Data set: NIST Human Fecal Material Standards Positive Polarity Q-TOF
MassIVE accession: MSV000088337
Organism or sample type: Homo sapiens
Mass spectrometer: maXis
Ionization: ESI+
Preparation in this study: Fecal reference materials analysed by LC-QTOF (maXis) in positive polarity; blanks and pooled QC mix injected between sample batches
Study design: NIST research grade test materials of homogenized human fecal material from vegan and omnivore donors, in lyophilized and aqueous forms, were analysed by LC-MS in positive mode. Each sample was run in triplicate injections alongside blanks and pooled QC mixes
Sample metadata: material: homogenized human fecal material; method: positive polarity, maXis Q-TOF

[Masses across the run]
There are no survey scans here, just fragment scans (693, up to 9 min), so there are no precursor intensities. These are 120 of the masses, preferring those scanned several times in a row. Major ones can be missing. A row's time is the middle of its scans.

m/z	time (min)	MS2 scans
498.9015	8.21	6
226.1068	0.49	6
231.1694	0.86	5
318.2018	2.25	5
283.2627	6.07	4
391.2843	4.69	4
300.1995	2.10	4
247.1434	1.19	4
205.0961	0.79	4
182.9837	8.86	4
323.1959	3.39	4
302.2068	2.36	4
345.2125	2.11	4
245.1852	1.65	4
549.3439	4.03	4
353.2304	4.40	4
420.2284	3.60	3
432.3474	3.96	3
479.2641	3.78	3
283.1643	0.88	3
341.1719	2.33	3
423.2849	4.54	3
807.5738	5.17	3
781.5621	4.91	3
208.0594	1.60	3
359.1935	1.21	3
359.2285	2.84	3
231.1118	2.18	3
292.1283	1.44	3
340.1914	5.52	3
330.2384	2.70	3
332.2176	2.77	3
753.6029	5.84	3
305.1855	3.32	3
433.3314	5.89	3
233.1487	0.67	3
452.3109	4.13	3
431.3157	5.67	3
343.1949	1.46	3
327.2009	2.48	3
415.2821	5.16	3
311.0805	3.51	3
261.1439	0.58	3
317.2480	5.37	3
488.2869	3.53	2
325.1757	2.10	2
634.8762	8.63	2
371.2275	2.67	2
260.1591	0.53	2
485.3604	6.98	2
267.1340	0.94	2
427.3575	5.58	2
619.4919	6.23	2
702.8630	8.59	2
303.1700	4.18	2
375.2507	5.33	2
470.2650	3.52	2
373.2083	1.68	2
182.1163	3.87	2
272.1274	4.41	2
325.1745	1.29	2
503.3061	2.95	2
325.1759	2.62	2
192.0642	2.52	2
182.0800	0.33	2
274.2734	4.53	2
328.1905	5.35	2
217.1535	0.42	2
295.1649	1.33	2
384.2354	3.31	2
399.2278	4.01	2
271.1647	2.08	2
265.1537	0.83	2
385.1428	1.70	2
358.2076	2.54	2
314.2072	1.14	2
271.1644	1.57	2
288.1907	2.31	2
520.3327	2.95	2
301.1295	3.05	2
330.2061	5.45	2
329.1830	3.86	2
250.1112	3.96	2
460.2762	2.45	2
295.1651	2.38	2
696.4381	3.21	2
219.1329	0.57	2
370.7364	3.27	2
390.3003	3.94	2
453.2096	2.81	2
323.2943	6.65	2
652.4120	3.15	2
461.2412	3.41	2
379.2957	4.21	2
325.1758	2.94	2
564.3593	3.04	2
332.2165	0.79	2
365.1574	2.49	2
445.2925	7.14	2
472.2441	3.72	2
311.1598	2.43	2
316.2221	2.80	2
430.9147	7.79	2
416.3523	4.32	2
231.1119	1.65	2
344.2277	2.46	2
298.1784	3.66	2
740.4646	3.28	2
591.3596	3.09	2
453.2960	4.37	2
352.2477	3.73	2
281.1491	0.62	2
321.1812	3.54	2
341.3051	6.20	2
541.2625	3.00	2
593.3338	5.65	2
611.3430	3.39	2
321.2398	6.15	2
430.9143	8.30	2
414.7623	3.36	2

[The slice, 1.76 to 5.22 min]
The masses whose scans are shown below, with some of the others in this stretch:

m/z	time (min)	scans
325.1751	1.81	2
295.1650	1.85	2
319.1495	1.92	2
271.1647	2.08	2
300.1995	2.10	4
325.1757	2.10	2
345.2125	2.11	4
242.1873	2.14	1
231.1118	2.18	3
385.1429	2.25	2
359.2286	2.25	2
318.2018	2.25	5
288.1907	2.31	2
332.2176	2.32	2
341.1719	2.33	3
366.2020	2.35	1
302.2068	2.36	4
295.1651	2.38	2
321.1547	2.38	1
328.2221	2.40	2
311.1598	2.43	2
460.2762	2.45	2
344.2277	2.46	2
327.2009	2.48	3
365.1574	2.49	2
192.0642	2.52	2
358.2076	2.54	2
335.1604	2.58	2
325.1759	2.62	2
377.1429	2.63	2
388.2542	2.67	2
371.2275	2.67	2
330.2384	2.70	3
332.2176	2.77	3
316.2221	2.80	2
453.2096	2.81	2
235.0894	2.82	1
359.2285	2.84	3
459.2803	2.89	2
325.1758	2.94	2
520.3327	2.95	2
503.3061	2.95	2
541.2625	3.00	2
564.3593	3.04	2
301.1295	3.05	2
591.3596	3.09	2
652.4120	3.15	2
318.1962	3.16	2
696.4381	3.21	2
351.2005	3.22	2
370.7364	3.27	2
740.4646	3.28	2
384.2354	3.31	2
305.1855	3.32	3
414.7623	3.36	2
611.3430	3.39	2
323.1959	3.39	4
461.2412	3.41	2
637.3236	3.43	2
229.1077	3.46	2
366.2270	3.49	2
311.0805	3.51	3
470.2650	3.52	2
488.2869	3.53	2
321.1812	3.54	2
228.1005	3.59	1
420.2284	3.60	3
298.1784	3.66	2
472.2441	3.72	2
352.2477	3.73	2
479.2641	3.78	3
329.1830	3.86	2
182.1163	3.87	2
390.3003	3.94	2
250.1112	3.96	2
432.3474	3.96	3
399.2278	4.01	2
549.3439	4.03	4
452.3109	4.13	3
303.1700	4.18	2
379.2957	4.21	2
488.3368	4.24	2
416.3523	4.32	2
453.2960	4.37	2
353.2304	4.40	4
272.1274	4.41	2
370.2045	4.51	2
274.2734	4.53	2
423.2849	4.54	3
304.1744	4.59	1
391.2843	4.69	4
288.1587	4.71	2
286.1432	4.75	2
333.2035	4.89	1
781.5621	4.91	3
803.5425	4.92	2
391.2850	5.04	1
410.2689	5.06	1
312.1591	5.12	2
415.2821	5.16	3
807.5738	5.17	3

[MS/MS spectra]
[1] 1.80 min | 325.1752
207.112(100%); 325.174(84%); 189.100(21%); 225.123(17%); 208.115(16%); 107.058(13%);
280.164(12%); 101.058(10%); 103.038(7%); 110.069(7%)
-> Tentative composition C16H25N2O5+. A better scan would help confirm this.
Peak assignments:
- 101.058 C5H9O2+
- 103.038 C4H7O3+
- 107.058 C6H7N2+
- 189.100 C11H13N2O+
- 207.112 C11H15N2O2+
- 225.123 C11H17N2O3+
- 325.174 C16H25N2O5+ precursor

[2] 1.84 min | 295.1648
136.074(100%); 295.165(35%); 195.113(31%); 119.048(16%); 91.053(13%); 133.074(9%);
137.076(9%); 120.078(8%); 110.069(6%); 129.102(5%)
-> Likely formula C15H22N2O4 ([M+H]+, ion C15H23N2O4+). Likely class: Carboxylic acids and derivatives.
Structure candidates for C15H22N2O4 [M+H]+, most likely first:
- H-Tyr-Ile-OH, CCC(C)C(NC(=O)C(N)Cc1ccc(O)cc1)C(=O)O, p=15%
- H-Tyr-Leu-OH, CC(C)CC(NC(=O)C(N)Cc1ccc(O)cc1)C(=O)O, p=9%
- not listed, p=76%
Peak assignments:
- 91.053 C7H7+
- 119.048 C8H7O+
- 120.078 C8H10N+
- 133.074 C8H9N2+
- 136.074 C8H10NO+
- 295.165 C15H23N2O4+ precursor

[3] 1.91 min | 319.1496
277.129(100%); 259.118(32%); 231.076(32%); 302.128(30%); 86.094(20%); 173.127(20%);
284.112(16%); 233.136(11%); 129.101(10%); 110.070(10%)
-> Tentative composition C14H19N6O3+. A better scan would help confirm this.

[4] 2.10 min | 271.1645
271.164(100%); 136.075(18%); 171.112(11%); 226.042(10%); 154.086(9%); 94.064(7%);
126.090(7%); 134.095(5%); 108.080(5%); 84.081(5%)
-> Likely formula C13H22N2O4 ([M+H]+, ion C13H23N2O4+).
Structure candidates for C13H22N2O4 [M+H]+, most likely first:
- O=C(O)CCCCN=CCC=NCCCCC(=O)O (in silico), p=10%
- not listed, p=90%
Peak assignments:
- 84.081 C5H10N+
- 94.064 C6H8N+
- 108.080 C7H10N+
- 126.090 C7H12NO+
- 134.095 C9H12N+
- 136.075 C8H10NO+
- 154.086 C8H12NO2+
- 171.112 C8H15N2O2+
- 271.164 C13H23N2O4+ precursor

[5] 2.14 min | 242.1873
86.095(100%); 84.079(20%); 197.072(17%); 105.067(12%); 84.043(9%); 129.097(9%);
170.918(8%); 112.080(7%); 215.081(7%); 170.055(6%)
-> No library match. No formula scored well. Small ions: 86.095 C5H12N+, 84.079 C5H10N+. Commonly read as 86.095 (leucine or isoleucine immonium), 84.079 (lysine or pipecolate immonium), though other structures fit.

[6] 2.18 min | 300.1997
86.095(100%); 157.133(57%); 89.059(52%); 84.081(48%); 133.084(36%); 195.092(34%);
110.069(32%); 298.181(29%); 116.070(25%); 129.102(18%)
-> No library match. No formula scored well. Small ions: 157.133 C8H17N2O+, 129.102 C6H13N2O+, 116.070 C5H10NO2+, 89.059 C4H9O2+, 86.095 C5H12N+, 84.081 C5H10N+. Commonly read as 89.059 (polyethylene glycol unit), 86.095 (leucine or isoleucine immonium), 84.081 (lysine or pipecolate immonium), though other structures fit.

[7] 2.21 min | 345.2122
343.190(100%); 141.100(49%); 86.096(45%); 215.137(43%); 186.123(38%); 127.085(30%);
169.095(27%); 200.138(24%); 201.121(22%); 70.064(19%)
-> Likely formula C15H28N4O5 ([M+H]+, ion C15H29N4O5+).
Peak assignments:
- 70.064 C4H8N+
- 86.096 C5H12N+
- 127.085 C6H11N2O+
- 141.100 C7H13N2O+
- 169.095 C8H13N2O2+
- 200.138 C9H18N3O2+
- 201.121 C9H17N2O3+
- 215.137 C10H19N2O3+

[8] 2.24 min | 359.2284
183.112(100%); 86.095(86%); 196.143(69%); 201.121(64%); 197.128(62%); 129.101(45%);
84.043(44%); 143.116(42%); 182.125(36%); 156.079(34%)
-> Likely formula C16H30N4O5 ([M+H]+, ion C16H31N4O5+).
Peak assignments:
- 84.043 C4H6NO+
- 86.095 C5H12N+
- 129.101 C6H13N2O+
- 143.116 C7H15N2O+
- 156.079 C11H10N+
- 183.112 C9H15N2O2+
- 196.143 C10H18N3O+
- 197.128 C10H17N2O2+
- 201.121 C9H17N2O3+

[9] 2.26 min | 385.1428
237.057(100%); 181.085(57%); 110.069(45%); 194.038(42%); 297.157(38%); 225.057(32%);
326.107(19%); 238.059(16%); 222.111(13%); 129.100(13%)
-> Tentative composition C17H25N2O6S+.
Peak assignments:
- 129.100 C6H13N2O+
- 181.085 C10H13O3+
- 222.111 C12H16NO3+
- 225.057 C11H13O3S+
- 237.057 C12H13O3S+

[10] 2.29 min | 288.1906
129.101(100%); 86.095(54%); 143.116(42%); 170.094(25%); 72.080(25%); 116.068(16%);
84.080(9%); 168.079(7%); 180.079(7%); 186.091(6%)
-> Likely formula C13H25N3O4 ([M+H]+, ion C13H26N3O4+).
Peak assignments:
- 72.080 C4H10N+
- 84.080 C5H10N+
- 86.095 C5H12N+
- 129.101 C6H13N2O+
- 143.116 C7H15N2O+
- 170.094 C12H12N+

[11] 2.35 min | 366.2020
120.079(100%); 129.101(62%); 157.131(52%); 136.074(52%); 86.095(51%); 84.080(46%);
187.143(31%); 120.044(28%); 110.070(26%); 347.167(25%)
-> Likely formula C18H27N3O5 ([M+H]+, ion C18H28N3O5+).
Structure candidates for C18H27N3O5 [M+H]+, most likely first:
- Ala-Leu-Tyr, CC(C)CC(NC(=O)C(C)N)C(=O)NC(Cc1ccc(O)cc1)C(=O)O, p=15%
- Ile-Ala-Tyr, CCC(C)C(N)C(=O)NC(C)C(=O)NC(Cc1ccc(O)cc1)C(=O)O, p=13%
- Leu-Ala-Tyr, CC(C)CC(N)C(=O)NC(C)C(=O)NC(Cc1ccc(O)cc1)C(=O)O, p=11%
- Ala-Ile-Tyr, CCC(C)C(NC(=O)C(C)N)C(=O)NC(Cc1ccc(O)cc1)C(=O)O, p=8%
- Leu-Phe-Ser, CC(C)CC(N)C(=O)NC(Cc1ccccc1)C(=O)NC(CO)C(=O)O, p=6%
- not listed, p=47%
Peak assignments:
- 84.080 C5H10N+
- 86.095 C5H12N+
- 110.070 C5H8N3+
- 120.044 C7H6NO+
- 120.079 C8H10N+
- 129.101 C6H13N2O+
- 136.074 C8H10NO+
- 157.131 C8H17N2O+
- 187.143 C9H19N2O2+

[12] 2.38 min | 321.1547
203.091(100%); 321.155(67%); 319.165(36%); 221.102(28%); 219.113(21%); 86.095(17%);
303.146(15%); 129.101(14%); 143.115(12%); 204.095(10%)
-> Tentative composition C15H21N4O4+.
Peak assignments:
- 86.095 C5H12N+
- 129.101 C6H13N2O+
- 203.091 C10H11N4O+
- 321.155 C15H21N4O4+ precursor

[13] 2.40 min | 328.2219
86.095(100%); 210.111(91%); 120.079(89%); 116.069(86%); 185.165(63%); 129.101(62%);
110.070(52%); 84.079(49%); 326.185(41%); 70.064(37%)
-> Tentative composition C16H30N3O4+.
Structure candidates for C16H29N3O4 [M+H]+, most likely first:
- Leu-Val-Pro, CC(C)CC(N)C(=O)NC(C(=O)N1CCCC1C(=O)O)C(C)C, p=23%
- Ile-Val-Pro, CCC(C)C(N)C(=O)NC(C(=O)N1CCCC1C(=O)O)C(C)C, p=11%
- Val-Ile-Pro, CCC(C)C(NC(=O)C(N)C(C)C)C(=O)N1CCCC1C(=O)O, p=5%
- Val-Leu-Pro, CC(C)CC(NC(=O)C(N)C(C)C)C(=O)N1CCCC1C(=O)O, p=4%
- not listed, p=57%
Peak assignments:
- 70.064 C4H8N+
- 84.079 C5H10N+
- 86.095 C5H12N+
- 110.070 C5H8N3+
- 116.069 C5H10NO2+
- 120.079 C8H10N+
- 129.101 C6H13N2O+
- 210.111 C11H16NO3+

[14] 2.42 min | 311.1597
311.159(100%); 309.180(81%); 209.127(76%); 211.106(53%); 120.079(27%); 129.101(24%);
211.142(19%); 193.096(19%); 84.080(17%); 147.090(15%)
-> Tentative composition C15H23N2O5+. This spectrum alone may not be enough to confirm it.
Peak assignments:
- 84.080 C5H10N+
- 120.079 C8H10N+
- 129.101 C6H13N2O+
- 147.090 C9H11N2+
- 193.096 C10H13N2O2+
- 209.127 C11H17N2O2+
- 211.106 C10H15N2O3+
- 211.142 C11H19N2O2+
- 311.159 C15H23N2O5+ precursor

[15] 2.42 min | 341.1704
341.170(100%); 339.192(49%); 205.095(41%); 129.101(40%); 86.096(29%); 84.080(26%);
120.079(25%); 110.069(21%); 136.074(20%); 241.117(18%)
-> Tentative composition C16H25N2O6+. A better scan would help confirm this.
Peak assignments:
- 84.080 C5H10N+
- 86.096 C5H12N+
- 120.079 C8H10N+
- 129.101 C6H13N2O+
- 136.074 C8H10NO+
- 205.095 C11H13N2O2+
- 241.117 C11H17N2O4+
- 341.170 C16H25N2O6+ precursor

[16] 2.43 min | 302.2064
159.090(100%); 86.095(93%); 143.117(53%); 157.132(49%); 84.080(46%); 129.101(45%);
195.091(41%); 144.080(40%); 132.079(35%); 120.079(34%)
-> Likely formula C14H27N3O4 ([M+H]+, ion C14H28N3O4+). A better scan would help confirm this.
Structure candidates for C14H27N3O4 [M+H]+, most likely first:
- Ala-Leu-Val, CC(C)CC(NC(=O)C(C)N)C(=O)NC(C(=O)O)C(C)C, p=10%
- Ala-Ile-Val, CCC(C)C(NC(=O)C(C)N)C(=O)NC(C(=O)O)C(C)C, p=9%
- not listed, p=81%
Peak assignments:
- 84.080 C5H10N+
- 86.095 C5H12N+
- 120.079 C8H10N+
- 129.101 C6H13N2O+
- 132.079 C9H10N+
- 143.117 C7H15N2O+
- 144.080 C10H10N+
- 157.132 C8H17N2O+
- 159.090 C10H11N2+

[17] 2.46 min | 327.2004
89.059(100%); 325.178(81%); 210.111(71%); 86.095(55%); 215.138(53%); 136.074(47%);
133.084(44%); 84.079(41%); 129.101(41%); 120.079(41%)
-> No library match. No formula scored well. Small ions: 120.079 C8H10N+, 89.059 C4H9O2+, 86.095 C5H12N+, 84.079 C5H10N+. Commonly read as 120.079 (phenylalanine immonium), 89.059 (polyethylene glycol unit), 86.095 (leucine or isoleucine immonium), though other structures fit.

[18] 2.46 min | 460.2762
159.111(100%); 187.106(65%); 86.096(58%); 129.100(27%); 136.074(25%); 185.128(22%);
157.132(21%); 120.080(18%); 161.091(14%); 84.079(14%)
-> Likely formula C20H37N5O7 ([M+H]+, ion C20H38N5O7+).
Structure candidates for C20H37N5O7 [M+H]+, most likely first:
- CC(C)CC(NC(=O)C(NC(=O)C(N)CO)C(C)C)C(=O)NC(C)C(=O)NC(C)C(=O)O (in silico), p=8%
- CC(C)CC(NC(=O)C(C)NC(=O)C(NC(=O)C(N)CO)C(C)C)C(=O)NC(C)C(=O)O (in silico), p=4%
- not listed, p=88%
Peak assignments:
- 84.079 C5H10N+
- 86.096 C5H12N+
- 120.080 C8H10N+
- 129.100 C6H13N2O+
- 136.074 C8H10NO+
- 157.132 C8H17N2O+
- 159.111 C7H15N2O2+
- 161.091 C6H13N2O3+
- 185.128 C9H17N2O2+
- 187.106 C8H15N2O3+

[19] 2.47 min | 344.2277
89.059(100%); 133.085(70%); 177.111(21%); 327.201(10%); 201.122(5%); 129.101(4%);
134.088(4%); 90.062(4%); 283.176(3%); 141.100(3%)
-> Best structure, with high confidence: heptaethylene glycol, OCCOCCOCCOCCOCCOCCOCCO (C14H30O8, [M+NH4]+). Likely class: Organooxygen compounds.
Structure candidates for C14H30O8 [M+NH4]+, most likely first:
- heptaethylene glycol, OCCOCCOCCOCCOCCOCCOCCO, p=94%
- not listed, p=6%
Peak assignments:
- 89.059 C4H9O2+
- 133.085 C6H13O3+
- 177.111 C8H17O4+

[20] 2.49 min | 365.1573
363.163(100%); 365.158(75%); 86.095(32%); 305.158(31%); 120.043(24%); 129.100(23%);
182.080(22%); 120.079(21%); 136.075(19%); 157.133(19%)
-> Appears at about the same time as scan 19, and together they fit one molecule, C14H30O8, as [M+NH4]+ there and [M+K]+ here. From this scan alone: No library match. No formula scored well. Small ions: 157.133 C8H17N2O+, 120.079 C8H10N+, 86.095 C5H12N+. Commonly read as 120.079 (phenylalanine immonium), 86.095 (leucine or isoleucine immonium), though other structures fit.

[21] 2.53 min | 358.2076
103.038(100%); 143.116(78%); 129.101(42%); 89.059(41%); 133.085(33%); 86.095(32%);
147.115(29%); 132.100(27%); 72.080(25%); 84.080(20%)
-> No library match. No formula scored well. Small ions: 147.115 C11H15+, 103.038 C4H7O3+, 89.059 C4H9O2+, 86.095 C5H12N+, 84.080 C5H10N+, 72.080 C4H10N+. Commonly read as 89.059 (polyethylene glycol unit), 86.095 (leucine or isoleucine immonium), 84.080 (lysine or pipecolate immonium), though other structures fit.

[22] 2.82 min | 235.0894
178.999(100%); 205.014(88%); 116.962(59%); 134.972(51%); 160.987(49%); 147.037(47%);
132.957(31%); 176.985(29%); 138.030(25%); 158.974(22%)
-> Likely iron adduct ion: FeC11H19N2+.

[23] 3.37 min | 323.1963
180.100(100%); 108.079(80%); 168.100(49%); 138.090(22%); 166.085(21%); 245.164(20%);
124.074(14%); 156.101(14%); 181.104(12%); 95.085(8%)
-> Tentative composition C17H27N2O4+.
Peak assignments:
- 95.085 C7H11+
- 108.079 C7H10N+
- 124.074 C7H10NO+
- 138.090 C8H12NO+
- 156.101 C8H14NO2+
- 166.085 C9H12NO2+
- 168.100 C9H14NO2+
- 180.100 C10H14NO2+
- 245.164 C15H21N2O+ loss of C2H6O3

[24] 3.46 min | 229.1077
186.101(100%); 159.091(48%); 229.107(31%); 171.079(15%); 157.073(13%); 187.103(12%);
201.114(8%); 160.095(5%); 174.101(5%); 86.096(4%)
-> Likely formula C12H12N4O ([M+H]+, ion C12H13N4O+).
Peak assignments:
- 159.091 C10H11N2+ loss of C2H2N2O
- 174.101 C10H12N3+ loss of C2HNO
- 186.101 C11H12N3+ loss of HNCO
- 229.107 C12H13N4O+ precursor

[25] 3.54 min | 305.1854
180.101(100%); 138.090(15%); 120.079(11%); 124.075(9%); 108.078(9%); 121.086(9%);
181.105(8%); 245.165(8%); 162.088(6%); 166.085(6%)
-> Ion formula C17H25N2O3+; adduct and structure open.
Peak assignments:
- 120.079 C8H10N+
- 121.086 C5H13O3+
- 124.075 C7H10NO+
- 138.090 C8H12NO+
- 162.088 C10H12NO+
- 166.085 C9H12NO2+
- 180.101 C10H14NO2+

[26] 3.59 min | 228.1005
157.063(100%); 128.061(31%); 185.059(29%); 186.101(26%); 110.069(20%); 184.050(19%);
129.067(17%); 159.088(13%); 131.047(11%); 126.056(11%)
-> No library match. Formula candidates: C14H14NO2+, score 0.78. If C14H14NO2+: peaks explained: 185.059 C12H9O2+, 157.063 C11H9O+, 131.047 C9H7O+.

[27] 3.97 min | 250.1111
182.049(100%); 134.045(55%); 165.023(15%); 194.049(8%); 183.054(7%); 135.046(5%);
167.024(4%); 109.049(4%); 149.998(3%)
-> Likely formula C11H15N5S ([M+H]+, ion C11H16N5S+). Likely class: Imidazopyrimidines.
Structure candidates for C11H15N5S [M+H]+, most likely first:
- N-(3-methylbut-2-enyl)-2-methylsulfanyl-7H-purin-6-amine, CSc1nc(NCC=C(C)C)c2[nH]cnc2n1, p=34%
- not listed, p=66%
Peak assignments:
- 134.045 C5H4N5+
- 182.049 C6H8N5S+ loss of C5H8
- 194.049 C7H8N5S+ loss of C4H8

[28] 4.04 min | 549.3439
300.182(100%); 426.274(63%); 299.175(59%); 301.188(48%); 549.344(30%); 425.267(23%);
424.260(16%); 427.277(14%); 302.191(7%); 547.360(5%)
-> Likely formula C32H44N4O4 ([M+H]+, ion C32H45N4O4+). Likely class: Tetrapyrroles and derivatives.
Peak assignments:
- 299.175 C23H23+
- 424.260 C30H34NO+
- 549.344 C32H45N4O4+ precursor

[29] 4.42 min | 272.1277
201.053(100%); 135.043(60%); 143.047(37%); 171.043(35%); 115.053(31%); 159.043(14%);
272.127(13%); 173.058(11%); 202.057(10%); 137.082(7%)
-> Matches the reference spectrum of Piperyline. Formula C16H17NO3, ion [M+H]+, structure O=C(C=CC=Cc1ccc2c(c1)OCO2)N1CCCC1.
Peak assignments:
- 115.053 C9H7+
- 135.043 C8H7O2+
- 143.047 C10H7O+
- 159.043 C10H7O2+
- 171.043 C11H7O2+
- 173.058 C11H9O2+ loss of C5H9NO
- 201.053 C12H9O3+ loss of C4H9N
- 272.127 C16H18NO3+ precursor

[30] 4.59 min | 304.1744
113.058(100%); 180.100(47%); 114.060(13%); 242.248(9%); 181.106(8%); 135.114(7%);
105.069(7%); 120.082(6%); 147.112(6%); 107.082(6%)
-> Likely formula C14H22O6 ([M+NH4]+, ion C14H26NO6+). A better scan would help confirm this.
Structure candidates for C14H22O6 [M+NH4]+, most likely first:
- C=C(C)C(=O)OCCOCCOCCOC(=O)C(=C)C, p=41%
- not listed, p=59%
Peak assignments:
- 105.069 C8H9+
- 113.058 C6H9O2+

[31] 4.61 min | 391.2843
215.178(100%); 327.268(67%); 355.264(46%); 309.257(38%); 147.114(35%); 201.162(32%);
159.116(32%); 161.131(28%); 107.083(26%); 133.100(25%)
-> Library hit: 12-Ketolithocholic acid; C24H38O4; [M+H]+; CC(CCC(=O)O)C1CCC2C3CCC4CC(O)CCC4(C)C3CC(=O)C12C. Class: Steroids and steroid derivatives.
Peak assignments:
- 133.100 C10H13+
- 147.114 C11H15+
- 159.116 C12H15+
- 161.131 C12H17+
- 201.162 C15H21+
- 215.178 C16H23+
- 309.257 C23H33+

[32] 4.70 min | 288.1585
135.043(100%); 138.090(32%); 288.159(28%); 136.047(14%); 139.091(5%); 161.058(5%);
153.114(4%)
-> Neutral formula C17H21NO3 ([M+H]+); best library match Piperanine, SMILES O=C(C=CCCc1ccc2c(c1)OCO2)N1CCCCC1. Belongs to Organoheterocyclic compounds / Benzodioxoles.
Peak assignments:
- 135.043 C8H7O2+ methylenedioxybenzyl or methoxybenzoyl
- 138.090 C8H12NO+
- 161.058 C10H9O2+
- 288.159 C17H22NO3+ precursor

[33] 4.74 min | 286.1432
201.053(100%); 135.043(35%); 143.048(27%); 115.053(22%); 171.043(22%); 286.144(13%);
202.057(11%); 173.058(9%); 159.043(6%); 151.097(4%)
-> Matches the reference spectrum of Piperine. Formula C17H19NO3, ion [M+H]+, structure O1COc2ccc(C=CC=CC(=O)N3CCCCC3)cc21.
Peak assignments:
- 115.053 C9H7+
- 135.043 C8H7O2+
- 143.048 C10H7O+
- 159.043 C10H7O2+
- 171.043 C11H7O2+
- 173.058 C11H9O2+
- 201.053 C12H9O3+ loss of C5H11N
- 286.144 C17H20NO3+ precursor

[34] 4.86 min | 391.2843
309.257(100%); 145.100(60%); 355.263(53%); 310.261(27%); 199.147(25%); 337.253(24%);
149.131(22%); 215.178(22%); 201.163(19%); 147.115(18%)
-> 12-Ketolithocholic acid, C24H38O4, [M+H]+, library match (level 2). SMILES CC(CCC(=O)O)C1CCC2C3CCC4CC(O)CCC4(C)C3CC(=O)C12C.
Peak assignments:
- 145.100 C11H13+
- 147.115 C11H15+
- 149.131 C11H17+
- 199.147 C15H19+
- 201.163 C15H21+
- 215.178 C16H23+

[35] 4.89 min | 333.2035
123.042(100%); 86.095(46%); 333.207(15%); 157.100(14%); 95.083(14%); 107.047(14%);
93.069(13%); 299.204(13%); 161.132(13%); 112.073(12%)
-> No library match. No formula scored well. Small ions: 161.132 C12H17+, 157.100 C12H13+, 93.069 C7H9+, 86.095 C5H12N+. Commonly read as 86.095 (leucine or isoleucine immonium), though other structures fit.

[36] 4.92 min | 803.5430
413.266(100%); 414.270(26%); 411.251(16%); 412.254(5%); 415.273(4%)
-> Ion formula C48H76NaO8+; adduct and structure open. Likely class: Steroids and steroid derivatives.
Peak assignments:
- 411.251 C26H35O4+
- 413.266 C26H37O4+

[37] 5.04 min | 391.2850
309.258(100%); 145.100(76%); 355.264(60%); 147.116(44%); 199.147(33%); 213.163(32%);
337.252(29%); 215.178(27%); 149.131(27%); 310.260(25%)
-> Neutral formula C24H38O4 ([M+H]+); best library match 12-Ketolithocholic acid, SMILES CC(CCC(=O)O)C1CCC2C3CCC4CC(O)CCC4(C)C3CC(=O)C12C.
Peak assignments:
- 145.100 C11H13+
- 147.116 C11H15+
- 149.131 C11H17+
- 199.147 C15H19+
- 213.163 C16H21+
- 215.178 C16H23+
- 337.252 C24H33O+ loss of 3 H2O

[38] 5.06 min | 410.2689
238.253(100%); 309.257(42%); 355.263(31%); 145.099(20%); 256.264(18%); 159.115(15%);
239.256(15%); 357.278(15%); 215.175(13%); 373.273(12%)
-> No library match. No formula scored well. Small ions: 159.115 C12H15+.

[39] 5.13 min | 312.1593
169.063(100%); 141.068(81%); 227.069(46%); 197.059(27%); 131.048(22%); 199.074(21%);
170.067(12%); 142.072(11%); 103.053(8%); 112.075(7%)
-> Ion formula C19H22NO3+; adduct and structure open. Likely class: Benzodioxoles.
Peak assignments:
- 103.053 C8H7+
- 112.075 C6H10NO+
- 131.048 C9H7O+
- 141.068 C11H9+
- 169.063 C12H9O+
- 197.059 C13H9O2+
- 199.074 C13H11O2+
- 227.069 C14H11O3+ loss of C5H11N

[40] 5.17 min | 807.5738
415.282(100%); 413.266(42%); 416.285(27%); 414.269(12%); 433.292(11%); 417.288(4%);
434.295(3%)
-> Ion formula C48H80NaO8+; adduct and structure open. Likely class: Steroids and steroid derivatives.
Peak assignments:
- 413.266 C26H37O4+
- 415.282 C26H39O4+
- 433.292 C26H41O5+

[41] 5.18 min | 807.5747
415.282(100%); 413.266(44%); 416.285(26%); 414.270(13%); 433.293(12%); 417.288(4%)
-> Ion formula C48H80NaO8+; adduct and structure open. Likely class: Steroids and steroid derivatives.
Peak assignments:
- 413.266 C26H37O4+
- 415.282 C26H39O4+
- 433.293 C26H41O5+

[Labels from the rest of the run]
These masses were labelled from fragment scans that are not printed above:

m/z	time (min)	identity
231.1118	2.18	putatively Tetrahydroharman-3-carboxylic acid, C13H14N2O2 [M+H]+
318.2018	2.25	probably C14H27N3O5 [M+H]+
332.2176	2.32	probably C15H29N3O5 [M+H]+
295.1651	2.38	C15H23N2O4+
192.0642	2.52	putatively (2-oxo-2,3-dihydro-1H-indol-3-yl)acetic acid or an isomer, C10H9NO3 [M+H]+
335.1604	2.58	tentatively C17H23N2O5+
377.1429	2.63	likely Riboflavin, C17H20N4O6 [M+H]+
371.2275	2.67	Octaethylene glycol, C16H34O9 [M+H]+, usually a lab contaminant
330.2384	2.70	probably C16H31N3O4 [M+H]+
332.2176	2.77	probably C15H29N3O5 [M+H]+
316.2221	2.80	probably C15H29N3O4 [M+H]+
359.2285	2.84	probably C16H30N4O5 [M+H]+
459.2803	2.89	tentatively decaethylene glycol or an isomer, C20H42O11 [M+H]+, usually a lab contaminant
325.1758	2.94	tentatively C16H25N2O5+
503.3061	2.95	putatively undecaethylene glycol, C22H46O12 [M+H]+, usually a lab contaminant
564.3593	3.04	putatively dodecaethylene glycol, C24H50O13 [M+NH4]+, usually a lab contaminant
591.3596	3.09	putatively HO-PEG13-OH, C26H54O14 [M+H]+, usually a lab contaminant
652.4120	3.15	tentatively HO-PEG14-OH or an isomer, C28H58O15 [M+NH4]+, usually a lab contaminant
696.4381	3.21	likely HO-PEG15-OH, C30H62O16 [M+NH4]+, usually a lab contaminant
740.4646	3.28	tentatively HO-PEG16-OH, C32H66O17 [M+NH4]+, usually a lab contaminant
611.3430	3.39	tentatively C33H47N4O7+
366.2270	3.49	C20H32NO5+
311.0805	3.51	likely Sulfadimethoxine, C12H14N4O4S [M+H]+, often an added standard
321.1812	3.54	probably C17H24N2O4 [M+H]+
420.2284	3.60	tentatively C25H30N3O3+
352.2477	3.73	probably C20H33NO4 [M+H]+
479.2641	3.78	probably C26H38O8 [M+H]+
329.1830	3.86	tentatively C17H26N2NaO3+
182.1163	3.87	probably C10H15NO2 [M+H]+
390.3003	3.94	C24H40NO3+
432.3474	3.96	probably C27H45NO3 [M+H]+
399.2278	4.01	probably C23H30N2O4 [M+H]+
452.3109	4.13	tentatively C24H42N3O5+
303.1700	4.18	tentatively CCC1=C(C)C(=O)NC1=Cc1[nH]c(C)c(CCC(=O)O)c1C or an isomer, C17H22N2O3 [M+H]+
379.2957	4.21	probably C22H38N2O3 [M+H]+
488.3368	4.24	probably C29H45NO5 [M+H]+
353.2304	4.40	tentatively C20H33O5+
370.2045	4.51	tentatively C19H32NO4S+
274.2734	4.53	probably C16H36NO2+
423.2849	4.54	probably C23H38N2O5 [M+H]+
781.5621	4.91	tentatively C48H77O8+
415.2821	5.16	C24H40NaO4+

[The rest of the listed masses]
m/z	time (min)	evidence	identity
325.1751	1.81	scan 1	tentatively C16H25N2O5+
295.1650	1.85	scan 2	probably C15H22N2O4 [M+H]+
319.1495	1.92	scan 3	tentatively C14H19N6O3+
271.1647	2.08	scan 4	probably C13H22N2O4 [M+H]+
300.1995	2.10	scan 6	unknown
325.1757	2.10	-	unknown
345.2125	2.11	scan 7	probably C15H28N4O5 [M+H]+
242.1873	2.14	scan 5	unknown
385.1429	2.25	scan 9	tentatively C17H25N2O6S+
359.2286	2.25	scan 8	probably C16H30N4O5 [M+H]+
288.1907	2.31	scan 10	probably C13H25N3O4 [M+H]+
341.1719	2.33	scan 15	tentatively C16H25N2O6+
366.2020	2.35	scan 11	probably C18H27N3O5 [M+H]+
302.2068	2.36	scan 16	probably C14H27N3O4 [M+H]+
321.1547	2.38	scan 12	tentatively C15H21N4O4+
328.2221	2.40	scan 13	tentatively C16H30N3O4+
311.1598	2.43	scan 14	tentatively C15H23N2O5+
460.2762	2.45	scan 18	probably C20H37N5O7 [M+H]+
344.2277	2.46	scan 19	heptaethylene glycol, C14H30O8 [M+NH4]+, usually a lab contaminant
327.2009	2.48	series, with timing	probably [M+H]+ of the molecule that gives 344.2277 (heptaethylene glycol), usually a lab contaminant
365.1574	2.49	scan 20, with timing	probably [M+K]+ of the molecule that gives 344.2277 (heptaethylene glycol), usually a lab contaminant
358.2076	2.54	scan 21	unknown
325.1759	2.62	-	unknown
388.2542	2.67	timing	probably [M+NH4]+ of the molecule that gives 371.2275 (Octaethylene glycol), usually a lab contaminant
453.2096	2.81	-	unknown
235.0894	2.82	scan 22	probably an iron adduct ion
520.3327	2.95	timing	probably [M+NH4]+ of the molecule that gives 503.3061 (putatively undecaethylene glycol), usually a lab contaminant
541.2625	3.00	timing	probably [M+K]+ of the molecule that gives 503.3061 (putatively undecaethylene glycol), usually a lab contaminant
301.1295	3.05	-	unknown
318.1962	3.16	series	probably an ethoxylated polymer, one of a series 44.026 Da apart in neutral mass
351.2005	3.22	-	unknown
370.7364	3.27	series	probably an ethoxylated polymer, one of a series 44.026 Da apart in neutral mass
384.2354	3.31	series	probably an ethoxylated polymer, one of a series 44.026 Da apart in neutral mass
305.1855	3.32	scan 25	C17H25N2O3+
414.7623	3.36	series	probably an ethoxylated polymer, one of a series 44.026 Da apart in neutral mass
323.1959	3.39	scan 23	tentatively C17H27N2O4+
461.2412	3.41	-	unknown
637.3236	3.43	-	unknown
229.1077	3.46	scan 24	probably C12H12N4O [M+H]+
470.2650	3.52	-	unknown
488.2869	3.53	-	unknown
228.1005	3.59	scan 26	unknown
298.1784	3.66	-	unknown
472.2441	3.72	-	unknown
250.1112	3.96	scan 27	probably C11H15N5S [M+H]+
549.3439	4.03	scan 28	probably C32H44N4O4 [M+H]+
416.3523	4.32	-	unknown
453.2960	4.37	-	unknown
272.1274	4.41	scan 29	putatively Piperyline, C16H17NO3 [M+H]+
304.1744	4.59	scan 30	probably C14H22O6 [M+NH4]+
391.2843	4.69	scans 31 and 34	putatively 12-Ketolithocholic acid, C24H38O4 [M+H]+
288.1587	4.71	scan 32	putatively Piperanine, C17H21NO3 [M+H]+
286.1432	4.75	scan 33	putatively Piperine, C17H19NO3 [M+H]+
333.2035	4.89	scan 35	unknown
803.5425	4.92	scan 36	C48H76NaO8+
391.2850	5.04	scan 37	putatively 12-Ketolithocholic acid, C24H38O4 [M+H]+
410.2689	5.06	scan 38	unknown
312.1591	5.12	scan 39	C19H22NO3+
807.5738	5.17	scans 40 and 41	C48H80NaO8+

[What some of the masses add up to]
- At 2.46 min, 3 masses probably come from one molecule, heptaethylene glycol (C14H30O8), usually a lab contaminant: 344.2277 [M+NH4]+, 327.2009 [M+H]+ and 365.1574 [M+K]+.
- At 2.67 min, 2 masses probably come from one molecule, Octaethylene glycol (C16H34O9), usually a lab contaminant: 371.2275 [M+H]+ and 388.2542 [M+NH4]+.
- At 2.95 min, 3 masses probably come from one molecule, putatively undecaethylene glycol (C22H46O12), usually a lab contaminant: 503.3061 [M+H]+, 520.3327 [M+NH4]+ and 541.2625 [M+K]+.